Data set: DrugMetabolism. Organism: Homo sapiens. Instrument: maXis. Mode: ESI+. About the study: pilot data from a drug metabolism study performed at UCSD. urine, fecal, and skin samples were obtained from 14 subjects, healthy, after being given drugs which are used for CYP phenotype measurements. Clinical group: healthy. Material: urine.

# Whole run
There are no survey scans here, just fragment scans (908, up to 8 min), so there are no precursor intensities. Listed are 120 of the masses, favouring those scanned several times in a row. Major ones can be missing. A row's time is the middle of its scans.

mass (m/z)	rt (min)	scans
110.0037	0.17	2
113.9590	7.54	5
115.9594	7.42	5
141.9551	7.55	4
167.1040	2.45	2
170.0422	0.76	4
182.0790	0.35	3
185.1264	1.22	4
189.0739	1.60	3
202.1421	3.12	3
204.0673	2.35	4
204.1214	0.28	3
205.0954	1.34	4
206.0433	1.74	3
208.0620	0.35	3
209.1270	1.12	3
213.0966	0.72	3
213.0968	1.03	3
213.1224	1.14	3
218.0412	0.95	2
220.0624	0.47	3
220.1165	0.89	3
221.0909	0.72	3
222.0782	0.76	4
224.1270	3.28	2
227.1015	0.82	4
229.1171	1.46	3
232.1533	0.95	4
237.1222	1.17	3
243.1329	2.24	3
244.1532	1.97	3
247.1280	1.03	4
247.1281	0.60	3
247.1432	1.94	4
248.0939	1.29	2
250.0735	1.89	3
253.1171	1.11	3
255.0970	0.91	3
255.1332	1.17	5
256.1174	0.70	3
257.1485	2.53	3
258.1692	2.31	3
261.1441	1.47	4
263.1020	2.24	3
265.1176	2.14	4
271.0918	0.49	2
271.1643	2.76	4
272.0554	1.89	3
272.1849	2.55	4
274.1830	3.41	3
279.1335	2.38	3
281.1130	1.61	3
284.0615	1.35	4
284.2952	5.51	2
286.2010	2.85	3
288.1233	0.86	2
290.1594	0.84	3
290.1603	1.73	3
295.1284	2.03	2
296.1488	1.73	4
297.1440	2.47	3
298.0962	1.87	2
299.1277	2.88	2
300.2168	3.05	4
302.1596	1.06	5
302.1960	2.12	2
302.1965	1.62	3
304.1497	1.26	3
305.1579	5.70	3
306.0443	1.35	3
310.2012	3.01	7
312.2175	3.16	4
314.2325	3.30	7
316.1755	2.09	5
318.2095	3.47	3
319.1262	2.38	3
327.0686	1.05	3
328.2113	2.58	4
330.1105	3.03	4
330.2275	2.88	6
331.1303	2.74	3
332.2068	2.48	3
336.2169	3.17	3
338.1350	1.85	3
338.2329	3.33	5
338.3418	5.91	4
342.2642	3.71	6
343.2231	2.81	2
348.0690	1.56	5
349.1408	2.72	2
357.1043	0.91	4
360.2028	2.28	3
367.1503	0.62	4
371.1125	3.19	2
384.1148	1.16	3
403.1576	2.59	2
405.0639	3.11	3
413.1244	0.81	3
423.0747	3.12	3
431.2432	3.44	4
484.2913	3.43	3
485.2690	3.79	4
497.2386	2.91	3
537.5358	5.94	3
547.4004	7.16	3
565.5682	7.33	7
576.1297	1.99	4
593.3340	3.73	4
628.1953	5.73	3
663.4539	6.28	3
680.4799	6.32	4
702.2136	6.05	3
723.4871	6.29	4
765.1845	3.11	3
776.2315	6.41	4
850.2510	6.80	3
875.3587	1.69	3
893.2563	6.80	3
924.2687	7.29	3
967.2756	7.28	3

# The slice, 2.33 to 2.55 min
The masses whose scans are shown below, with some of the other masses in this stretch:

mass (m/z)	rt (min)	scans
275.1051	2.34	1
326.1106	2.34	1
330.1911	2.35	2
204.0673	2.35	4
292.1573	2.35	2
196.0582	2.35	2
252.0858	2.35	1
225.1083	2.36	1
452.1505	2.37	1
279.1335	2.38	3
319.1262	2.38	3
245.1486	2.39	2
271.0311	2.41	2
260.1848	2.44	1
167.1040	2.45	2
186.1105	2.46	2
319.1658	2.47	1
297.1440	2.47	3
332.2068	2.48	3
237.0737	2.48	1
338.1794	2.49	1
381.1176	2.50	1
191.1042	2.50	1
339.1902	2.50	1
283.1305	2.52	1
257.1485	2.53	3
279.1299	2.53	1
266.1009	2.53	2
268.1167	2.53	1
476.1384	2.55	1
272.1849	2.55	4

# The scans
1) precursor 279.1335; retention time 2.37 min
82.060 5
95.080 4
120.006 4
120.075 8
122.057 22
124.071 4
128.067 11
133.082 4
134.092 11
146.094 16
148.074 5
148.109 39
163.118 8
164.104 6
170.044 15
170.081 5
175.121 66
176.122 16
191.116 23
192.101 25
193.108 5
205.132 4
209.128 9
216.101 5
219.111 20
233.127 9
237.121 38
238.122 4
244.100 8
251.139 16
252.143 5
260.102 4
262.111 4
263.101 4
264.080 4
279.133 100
Best ion formula, uncertain: C14H19N2O4+.
Peaks:
  148.074 C9H10NO+
  170.044 C7H8NO4+
  170.081 C8H12NO3+
  175.121 C11H15N2+
  191.116 C11H15N2O+ (loss of C3H4O3)
  192.101 C11H14NO2+ (loss of C3H5NO2)
  205.132 C12H17N2O+ (loss of C2H2O3)
  209.128 C11H17N2O2+ (loss of C3H2O2)
  216.101 C13H14NO2+ (loss of CH5NO2)
  219.111 C12H15N2O2+ (loss of C2H4O2)
  233.127 C13H17N2O2+ (loss of CH2O2)
  237.121 C12H17N2O3+ (loss of C2H2O)
  251.139 C13H19N2O3+ (loss of CO)
  263.101 C13H15N2O4+ (loss of CH4)
  279.133 precursor

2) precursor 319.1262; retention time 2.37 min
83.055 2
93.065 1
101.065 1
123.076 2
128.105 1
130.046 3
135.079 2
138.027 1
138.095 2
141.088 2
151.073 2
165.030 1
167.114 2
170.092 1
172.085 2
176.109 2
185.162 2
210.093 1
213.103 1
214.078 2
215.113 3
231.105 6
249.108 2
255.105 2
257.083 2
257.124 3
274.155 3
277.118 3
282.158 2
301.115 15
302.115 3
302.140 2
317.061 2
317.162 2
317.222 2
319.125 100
Best ion formula, uncertain: C14H20N2NaO5+.
Peaks:
  93.065 C2H9N2O2+
  128.105 C7H14NO+
  130.046 C3H9NNaO3+
  141.088 C6H14NaO2+
  167.114 C7H16N2NaO+
  170.092 C10H13NNa+
  213.103 C13H13N2O+
  215.113 C11H16N2NaO+
  249.108 C12H18NaO4+ (loss of C2H2N2O)
  257.124 C13H18N2NaO2+ (loss of CH2O3)
  277.118 C14H17N2O4+
  301.115 C14H18N2NaO4+ (loss of H2O)
  319.125 precursor

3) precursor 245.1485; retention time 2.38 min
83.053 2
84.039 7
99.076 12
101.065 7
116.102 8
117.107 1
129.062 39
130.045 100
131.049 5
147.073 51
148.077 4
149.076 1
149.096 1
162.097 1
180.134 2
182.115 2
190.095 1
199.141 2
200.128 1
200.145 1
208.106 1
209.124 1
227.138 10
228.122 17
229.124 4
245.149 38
Ion formula C11H21N2O4+; adduct and structure open. Some main peaks are unassigned, so the spectrum may be mixed.

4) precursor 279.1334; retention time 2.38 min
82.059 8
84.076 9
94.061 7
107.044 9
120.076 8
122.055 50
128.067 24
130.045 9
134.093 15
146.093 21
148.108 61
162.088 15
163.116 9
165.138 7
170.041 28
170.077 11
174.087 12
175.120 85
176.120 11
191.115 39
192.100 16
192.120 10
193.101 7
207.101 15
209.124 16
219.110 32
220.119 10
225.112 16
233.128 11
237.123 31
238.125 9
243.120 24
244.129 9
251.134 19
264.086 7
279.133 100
C14H19N2O4+; most likely C14H18N2O4 as [M+H]+. No structure assigned.

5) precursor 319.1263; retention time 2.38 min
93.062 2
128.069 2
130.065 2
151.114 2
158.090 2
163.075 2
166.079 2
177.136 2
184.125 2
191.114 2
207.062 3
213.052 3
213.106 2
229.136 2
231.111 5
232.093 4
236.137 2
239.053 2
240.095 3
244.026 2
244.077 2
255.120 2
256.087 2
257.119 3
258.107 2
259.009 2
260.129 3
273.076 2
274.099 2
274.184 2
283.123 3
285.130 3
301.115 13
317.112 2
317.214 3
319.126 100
Best ion formula, uncertain: C14H20N2NaO5+. A better scan would help confirm this.

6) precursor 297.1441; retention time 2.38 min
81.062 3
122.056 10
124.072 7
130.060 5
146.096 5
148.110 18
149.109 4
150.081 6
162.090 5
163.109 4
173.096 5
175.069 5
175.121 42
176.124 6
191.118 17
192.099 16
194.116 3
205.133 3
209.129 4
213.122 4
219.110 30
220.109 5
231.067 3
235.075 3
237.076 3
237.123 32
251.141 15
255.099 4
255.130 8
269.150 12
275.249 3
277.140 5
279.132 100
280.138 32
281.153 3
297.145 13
C14H21N2O5+; most likely C14H20N2O5 as [M+H]+. No structure assigned.
Peaks:
  146.096 C10H12N+
  148.110 C10H14N+
  162.090 C10H12NO+
  173.096 C12H13O+
  175.069 C6H11N2O4+
  175.121 C11H15N2+
  191.118 C11H15N2O+
  209.129 C11H17N2O2+ (loss of C3H4O3)
  237.123 C12H17N2O3+ (loss of C2H4O2)
  255.099 C11H15N2O5+ (loss of C3H6)
  255.130 C12H19N2O4+ (loss of C2H2O)
  269.150 C13H21N2O4+ (loss of CO)
  279.132 C14H19N2O4+ (loss of H2O)
  297.145 precursor

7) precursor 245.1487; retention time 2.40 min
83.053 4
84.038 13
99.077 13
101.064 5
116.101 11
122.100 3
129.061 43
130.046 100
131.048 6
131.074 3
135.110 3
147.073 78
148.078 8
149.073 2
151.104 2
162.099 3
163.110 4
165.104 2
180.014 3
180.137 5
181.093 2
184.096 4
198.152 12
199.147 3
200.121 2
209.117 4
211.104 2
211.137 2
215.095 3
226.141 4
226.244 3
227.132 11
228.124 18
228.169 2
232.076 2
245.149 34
Ion formula C11H21N2O4+; adduct and structure open. Some main peaks are unassigned, so the spectrum may be mixed.

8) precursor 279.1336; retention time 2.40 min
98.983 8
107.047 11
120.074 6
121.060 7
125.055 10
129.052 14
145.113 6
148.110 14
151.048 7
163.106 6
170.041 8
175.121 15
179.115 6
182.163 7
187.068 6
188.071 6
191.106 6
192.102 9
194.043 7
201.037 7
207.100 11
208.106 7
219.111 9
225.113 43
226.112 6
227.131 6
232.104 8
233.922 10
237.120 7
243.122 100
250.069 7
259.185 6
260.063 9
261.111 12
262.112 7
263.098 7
Best ion formula, uncertain: C14H19N2O4+. A better scan would help confirm this. Some main peaks are unassigned, so the spectrum may be mixed.

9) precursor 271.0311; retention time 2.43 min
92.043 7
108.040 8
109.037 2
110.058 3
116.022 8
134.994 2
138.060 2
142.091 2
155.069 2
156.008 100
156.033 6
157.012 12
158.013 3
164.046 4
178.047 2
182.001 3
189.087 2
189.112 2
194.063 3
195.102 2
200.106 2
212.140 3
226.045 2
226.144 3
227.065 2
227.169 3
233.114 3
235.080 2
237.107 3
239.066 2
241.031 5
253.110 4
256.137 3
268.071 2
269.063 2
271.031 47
[M+H]+ of C9H10N4O2S2, probably sulfamethizole, Cc1nnc(NS(=O)(=O)c2ccc(N)cc2)s1.
Ranked candidates for C9H10N4O2S2 [M+H]+:
  sulfamethizole, Cc1nnc(NS(=O)(=O)c2ccc(N)cc2)s1 0.89
  other 0.11
Peaks:
  164.046 C7H6N3O2+
  271.031 precursor

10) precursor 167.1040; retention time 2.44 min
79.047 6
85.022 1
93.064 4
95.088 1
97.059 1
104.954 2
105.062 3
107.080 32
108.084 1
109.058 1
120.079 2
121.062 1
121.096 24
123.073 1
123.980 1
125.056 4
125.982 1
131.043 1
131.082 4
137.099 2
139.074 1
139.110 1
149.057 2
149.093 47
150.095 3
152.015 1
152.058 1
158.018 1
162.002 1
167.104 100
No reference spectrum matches. Ranked ion formulas (unconfirmed): C5H15N2O4+ 0.61. If right, neutral C5H14N2O4, [M+H]+. Under C5H15N2O4+: fragment formulas: 149.093 C5H13N2O3+, 131.082 C5H11N2O2+, 125.056 C2H9N2O4+, 121.096 C4H13N2O2+, 107.080 C3H11N2O2+, 93.064 C2H9N2O2+. Precursor loses H2O to 149.093.

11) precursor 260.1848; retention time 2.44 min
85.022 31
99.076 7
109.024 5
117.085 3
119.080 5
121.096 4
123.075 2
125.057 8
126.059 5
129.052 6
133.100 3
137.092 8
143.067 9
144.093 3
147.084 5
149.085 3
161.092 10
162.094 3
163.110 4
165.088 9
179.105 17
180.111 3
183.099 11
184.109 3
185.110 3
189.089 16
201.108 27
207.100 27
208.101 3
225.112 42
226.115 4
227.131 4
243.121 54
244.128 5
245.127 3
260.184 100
Best ion formula, uncertain: C13H26NO4+. A better scan would help confirm this. Some main peaks are unassigned, so the spectrum may be mixed.

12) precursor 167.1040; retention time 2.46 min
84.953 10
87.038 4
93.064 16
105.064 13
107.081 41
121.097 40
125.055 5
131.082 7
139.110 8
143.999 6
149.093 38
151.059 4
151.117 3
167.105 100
Best ion formula, uncertain: C8H16NaO2+.
Peaks:
  139.110 C7H16NaO+ (loss of CO)
  149.093 C8H14NaO+ (loss of H2O)
  167.105 precursor

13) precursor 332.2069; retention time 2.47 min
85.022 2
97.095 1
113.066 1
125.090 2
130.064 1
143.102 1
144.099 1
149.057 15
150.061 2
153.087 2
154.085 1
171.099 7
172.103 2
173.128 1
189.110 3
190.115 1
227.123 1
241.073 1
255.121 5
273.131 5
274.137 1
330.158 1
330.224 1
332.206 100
Best ion formula, uncertain: C16H30NO6+.

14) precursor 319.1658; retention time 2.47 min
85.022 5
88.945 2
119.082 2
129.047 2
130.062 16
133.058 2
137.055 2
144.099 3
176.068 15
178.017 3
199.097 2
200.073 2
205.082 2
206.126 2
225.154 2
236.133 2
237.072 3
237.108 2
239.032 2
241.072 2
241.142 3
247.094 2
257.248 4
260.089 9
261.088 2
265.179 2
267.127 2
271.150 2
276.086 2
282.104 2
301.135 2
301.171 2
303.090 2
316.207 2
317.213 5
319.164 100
Best ion formula, uncertain: C17H23N2O4+. A better scan would help confirm this.

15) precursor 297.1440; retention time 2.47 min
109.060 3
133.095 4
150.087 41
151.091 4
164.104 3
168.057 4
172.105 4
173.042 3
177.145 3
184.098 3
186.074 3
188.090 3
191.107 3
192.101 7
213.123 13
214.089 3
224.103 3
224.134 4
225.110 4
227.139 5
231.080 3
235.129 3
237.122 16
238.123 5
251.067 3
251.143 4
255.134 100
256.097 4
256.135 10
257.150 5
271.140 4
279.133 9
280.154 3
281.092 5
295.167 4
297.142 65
C14H21N2O5+; most likely C14H20N2O5 as [M+H]+. No structure assigned. A better scan would help confirm this.
Peaks:
  192.101 C11H14NO2+
  213.123 C10H17N2O3+ (loss of C4H4O2)
  225.110 C12H17O4+ (loss of C2H4N2O)
  227.139 C11H19N2O3+ (loss of C3H2O2)
  237.122 C12H17N2O3+ (loss of C2H4O2)
  255.134 C12H19N2O4+ (loss of C2H2O)
  279.133 C14H19N2O4+ (loss of H2O)
  297.142 precursor

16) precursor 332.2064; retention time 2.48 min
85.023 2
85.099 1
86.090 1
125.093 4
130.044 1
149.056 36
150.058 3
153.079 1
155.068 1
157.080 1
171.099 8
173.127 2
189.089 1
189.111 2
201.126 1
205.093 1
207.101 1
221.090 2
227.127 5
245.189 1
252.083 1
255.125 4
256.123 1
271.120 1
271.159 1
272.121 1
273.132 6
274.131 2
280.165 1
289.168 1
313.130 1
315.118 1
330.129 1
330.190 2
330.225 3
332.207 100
Best ion formula, uncertain: C16H30NO6+.

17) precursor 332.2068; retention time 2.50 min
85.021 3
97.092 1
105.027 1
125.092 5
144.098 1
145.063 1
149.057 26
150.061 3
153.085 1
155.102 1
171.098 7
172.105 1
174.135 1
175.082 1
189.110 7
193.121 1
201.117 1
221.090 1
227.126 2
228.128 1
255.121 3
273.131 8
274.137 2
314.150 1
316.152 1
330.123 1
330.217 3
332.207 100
Best ion formula, uncertain: C16H30NO6+.

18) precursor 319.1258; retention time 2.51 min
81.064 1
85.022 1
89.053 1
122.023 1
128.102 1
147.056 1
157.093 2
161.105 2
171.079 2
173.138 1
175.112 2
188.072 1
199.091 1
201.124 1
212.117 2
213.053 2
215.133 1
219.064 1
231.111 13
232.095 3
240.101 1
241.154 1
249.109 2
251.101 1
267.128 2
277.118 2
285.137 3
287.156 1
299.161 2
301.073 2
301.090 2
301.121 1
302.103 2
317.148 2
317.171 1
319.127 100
C14H20N2NaO5+; most likely C14H20N2O5 as [M+Na]+. No structure assigned. Class: Carboxylic acids and derivatives. This ion alone may not settle the call.
Peaks:
  122.023 C6H4NO2+
  147.056 C8H7N2O+
  157.093 C5H14N2NaO2+
  161.105 C8H14N2Na+
  171.079 C12H11O+
  175.112 C12H15O+
  188.072 C11H10NO2+
  199.091 C8H16NaO4+
  240.101 C13H15NNaO2+ (loss of CH5NO3)
  277.118 C14H17N2O4+
  319.127 precursor

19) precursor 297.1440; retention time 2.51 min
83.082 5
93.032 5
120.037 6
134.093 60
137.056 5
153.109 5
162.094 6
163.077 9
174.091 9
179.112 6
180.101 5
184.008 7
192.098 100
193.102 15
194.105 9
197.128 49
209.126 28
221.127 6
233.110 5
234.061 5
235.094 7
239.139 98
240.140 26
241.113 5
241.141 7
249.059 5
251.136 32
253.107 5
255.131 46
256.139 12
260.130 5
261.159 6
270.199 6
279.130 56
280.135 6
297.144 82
C14H21N2O5+; most likely C14H20N2O5 as [M+H]+. No structure assigned.
Ranked candidates for C14H20N2O5 [M+H]+:
  CC(=O)NC(CCCCn1cccc1C(=O)CO)C(=O)O (in silico) 0.11
  CC(=O)NC(CCCCn1c(C=O)ccc1CO)C(=O)O (in silico) 0.03
  other 0.86
Peaks:
  93.032 C6H5O+
  137.056 C3H9N2O4+
  174.091 C11H12NO+
  180.101 C10H14NO2+
  197.128 C10H17N2O2+
  209.126 C11H17N2O2+ (loss of C3H4O3)
  221.127 C12H17N2O2+ (loss of C2H4O3)
  233.110 C9H17N2O5+ (loss of C5H4)
  235.094 C13H15O4+ (loss of CH6N2O)
  239.139 C12H19N2O3+ (loss of C2H2O2)
  251.136 C13H19N2O3+ (loss of CH2O2)
  253.107 C13H17O5+ (loss of CH4N2)
  255.131 C12H19N2O4+ (loss of C2H2O)
  279.130 C14H19N2O4+ (loss of H2O)
  297.144 precursor

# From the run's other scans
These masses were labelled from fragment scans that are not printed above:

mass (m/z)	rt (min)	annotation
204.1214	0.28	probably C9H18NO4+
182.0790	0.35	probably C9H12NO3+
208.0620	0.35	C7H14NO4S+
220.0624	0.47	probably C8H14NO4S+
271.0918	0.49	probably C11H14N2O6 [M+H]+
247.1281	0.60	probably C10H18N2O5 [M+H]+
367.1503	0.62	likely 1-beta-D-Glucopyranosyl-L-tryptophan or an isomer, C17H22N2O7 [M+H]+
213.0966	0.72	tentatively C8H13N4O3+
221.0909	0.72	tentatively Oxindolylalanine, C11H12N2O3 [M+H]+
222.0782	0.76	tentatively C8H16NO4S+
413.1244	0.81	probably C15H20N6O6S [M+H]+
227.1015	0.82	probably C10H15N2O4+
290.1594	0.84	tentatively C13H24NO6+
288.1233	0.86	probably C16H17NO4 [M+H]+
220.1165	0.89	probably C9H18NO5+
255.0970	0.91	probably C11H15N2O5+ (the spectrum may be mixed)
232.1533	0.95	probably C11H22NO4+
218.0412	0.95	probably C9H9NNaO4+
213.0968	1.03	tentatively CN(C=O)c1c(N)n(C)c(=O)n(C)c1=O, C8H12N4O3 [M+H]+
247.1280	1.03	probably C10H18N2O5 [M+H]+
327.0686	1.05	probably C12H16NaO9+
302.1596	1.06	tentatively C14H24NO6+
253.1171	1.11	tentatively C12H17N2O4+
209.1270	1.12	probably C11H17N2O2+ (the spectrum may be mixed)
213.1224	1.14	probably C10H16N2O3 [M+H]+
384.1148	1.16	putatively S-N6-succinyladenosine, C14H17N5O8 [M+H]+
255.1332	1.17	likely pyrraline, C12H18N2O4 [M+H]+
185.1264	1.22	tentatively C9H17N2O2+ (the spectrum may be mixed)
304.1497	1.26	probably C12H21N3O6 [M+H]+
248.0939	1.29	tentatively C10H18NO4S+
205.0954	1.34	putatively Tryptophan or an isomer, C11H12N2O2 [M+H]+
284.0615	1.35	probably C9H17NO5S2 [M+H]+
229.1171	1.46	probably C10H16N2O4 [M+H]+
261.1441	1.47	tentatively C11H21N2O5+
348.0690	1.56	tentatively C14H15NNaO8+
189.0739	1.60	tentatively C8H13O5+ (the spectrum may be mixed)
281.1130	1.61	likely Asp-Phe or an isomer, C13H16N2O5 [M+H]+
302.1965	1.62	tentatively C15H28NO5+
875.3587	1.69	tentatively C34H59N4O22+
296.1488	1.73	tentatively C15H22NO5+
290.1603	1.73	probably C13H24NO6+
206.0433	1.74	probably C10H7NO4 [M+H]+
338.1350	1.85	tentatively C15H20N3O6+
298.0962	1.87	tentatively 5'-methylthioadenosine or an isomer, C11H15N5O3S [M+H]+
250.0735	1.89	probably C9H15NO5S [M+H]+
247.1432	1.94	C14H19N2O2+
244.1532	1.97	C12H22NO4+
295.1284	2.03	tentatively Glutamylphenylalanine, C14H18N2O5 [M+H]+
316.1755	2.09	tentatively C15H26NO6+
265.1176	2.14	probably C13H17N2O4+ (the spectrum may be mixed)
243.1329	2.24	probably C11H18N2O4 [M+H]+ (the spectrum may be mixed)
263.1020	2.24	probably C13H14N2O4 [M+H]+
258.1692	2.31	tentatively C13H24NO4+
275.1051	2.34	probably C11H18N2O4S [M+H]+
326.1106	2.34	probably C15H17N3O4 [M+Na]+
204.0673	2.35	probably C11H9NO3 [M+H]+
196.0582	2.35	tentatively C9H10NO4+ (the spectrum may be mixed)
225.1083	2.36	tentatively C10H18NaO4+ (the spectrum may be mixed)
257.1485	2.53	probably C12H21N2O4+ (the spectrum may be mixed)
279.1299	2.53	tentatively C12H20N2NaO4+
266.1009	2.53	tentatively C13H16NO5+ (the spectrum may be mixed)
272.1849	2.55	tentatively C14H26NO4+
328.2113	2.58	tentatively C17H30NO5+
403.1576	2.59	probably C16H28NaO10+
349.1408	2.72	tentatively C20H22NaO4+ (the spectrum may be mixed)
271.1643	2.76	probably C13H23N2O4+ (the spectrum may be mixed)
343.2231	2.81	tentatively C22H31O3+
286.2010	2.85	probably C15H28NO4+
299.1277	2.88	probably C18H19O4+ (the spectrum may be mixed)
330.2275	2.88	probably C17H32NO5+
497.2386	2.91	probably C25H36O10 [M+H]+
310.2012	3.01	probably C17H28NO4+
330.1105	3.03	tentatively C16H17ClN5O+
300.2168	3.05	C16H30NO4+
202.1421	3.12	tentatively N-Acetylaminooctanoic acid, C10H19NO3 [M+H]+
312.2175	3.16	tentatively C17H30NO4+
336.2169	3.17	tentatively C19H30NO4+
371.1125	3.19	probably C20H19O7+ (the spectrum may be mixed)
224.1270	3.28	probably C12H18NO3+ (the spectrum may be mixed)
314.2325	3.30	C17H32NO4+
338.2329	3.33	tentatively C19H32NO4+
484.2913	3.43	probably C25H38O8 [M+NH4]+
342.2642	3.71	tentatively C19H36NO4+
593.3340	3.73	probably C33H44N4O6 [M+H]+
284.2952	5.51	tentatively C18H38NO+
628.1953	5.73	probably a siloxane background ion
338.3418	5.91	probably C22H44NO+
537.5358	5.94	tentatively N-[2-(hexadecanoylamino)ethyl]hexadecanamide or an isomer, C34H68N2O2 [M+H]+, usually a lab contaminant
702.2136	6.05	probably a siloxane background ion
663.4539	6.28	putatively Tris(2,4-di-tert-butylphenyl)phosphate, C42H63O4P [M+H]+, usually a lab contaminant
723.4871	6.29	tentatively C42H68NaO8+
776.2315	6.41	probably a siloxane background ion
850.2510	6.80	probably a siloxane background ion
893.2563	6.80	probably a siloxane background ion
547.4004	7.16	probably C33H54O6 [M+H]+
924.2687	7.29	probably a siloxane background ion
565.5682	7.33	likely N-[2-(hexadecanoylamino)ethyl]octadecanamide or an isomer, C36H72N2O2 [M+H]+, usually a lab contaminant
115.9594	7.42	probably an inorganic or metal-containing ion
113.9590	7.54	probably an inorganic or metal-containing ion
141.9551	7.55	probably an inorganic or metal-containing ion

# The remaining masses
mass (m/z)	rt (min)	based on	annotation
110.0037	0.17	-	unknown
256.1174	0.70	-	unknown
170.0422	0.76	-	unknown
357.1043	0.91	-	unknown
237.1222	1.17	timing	probably [M+H-H2O]+ of the molecule that gives 255.1332 (likely pyrraline)
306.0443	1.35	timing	probably [M+Na]+ of the molecule that gives 284.0615 (C9H17NO5S2)
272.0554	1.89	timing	probably [M+Na]+ of the molecule that gives 250.0735 (C9H15NO5S)
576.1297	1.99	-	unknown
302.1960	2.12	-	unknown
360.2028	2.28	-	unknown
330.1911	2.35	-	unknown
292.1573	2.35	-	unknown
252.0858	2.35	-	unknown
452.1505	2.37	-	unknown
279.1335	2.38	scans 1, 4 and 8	probably C14H18N2O4 [M+H]+
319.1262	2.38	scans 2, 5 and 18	probably C14H20N2O5 [M+Na]+
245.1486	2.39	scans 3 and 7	probably C11H21N2O4+ (the spectrum may be mixed)
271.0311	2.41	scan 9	likely sulfamethizole, C9H10N4O2S2 [M+H]+, often an added standard
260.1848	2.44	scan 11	tentatively C13H26NO4+ (the spectrum may be mixed)
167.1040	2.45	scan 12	tentatively C8H16NaO2+
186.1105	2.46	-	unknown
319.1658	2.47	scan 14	tentatively C17H23N2O4+
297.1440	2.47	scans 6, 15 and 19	probably C14H20N2O5 [M+H]+
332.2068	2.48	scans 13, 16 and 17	tentatively C16H30NO6+
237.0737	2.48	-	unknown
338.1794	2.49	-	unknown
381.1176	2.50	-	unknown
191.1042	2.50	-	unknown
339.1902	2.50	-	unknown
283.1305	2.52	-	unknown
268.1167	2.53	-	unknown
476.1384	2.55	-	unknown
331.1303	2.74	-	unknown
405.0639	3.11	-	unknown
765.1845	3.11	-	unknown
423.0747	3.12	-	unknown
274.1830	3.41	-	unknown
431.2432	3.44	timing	probably [M+H-2H2O]+ of the molecule that gives 484.2913 (C25H38O8)
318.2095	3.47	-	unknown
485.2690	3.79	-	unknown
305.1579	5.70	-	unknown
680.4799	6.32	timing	probably [M+NH4]+ of the molecule that gives 663.4539 (putatively Tris(2,4-di-tert-butylphenyl)phosphate), usually a lab contaminant
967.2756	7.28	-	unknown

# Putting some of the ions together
- At 1.17 min, 2 masses probably come from one molecule, likely pyrraline (C12H18N2O4): 255.1332 [M+H]+ and 237.1222 [M+H-H2O]+.
- At 1.35 min, 2 masses probably come from one molecule, C9H17NO5S2: 284.0615 [M+H]+ and 306.0443 [M+Na]+.
- At 1.89 min, 2 masses probably come from one molecule, C9H15NO5S: 250.0735 [M+H]+ and 272.0554 [M+Na]+.
- At 3.43 min, 2 masses probably come from one molecule, C25H38O8: 484.2913 [M+NH4]+ and 431.2432 [M+H-2H2O]+.
- At 6.28 min, 2 masses probably come from one molecule, putatively Tris(2,4-di-tert-butylphenyl)phosphate (C42H63O4P), usually a lab contaminant: 663.4539 [M+H]+ and 680.4799 [M+NH4]+.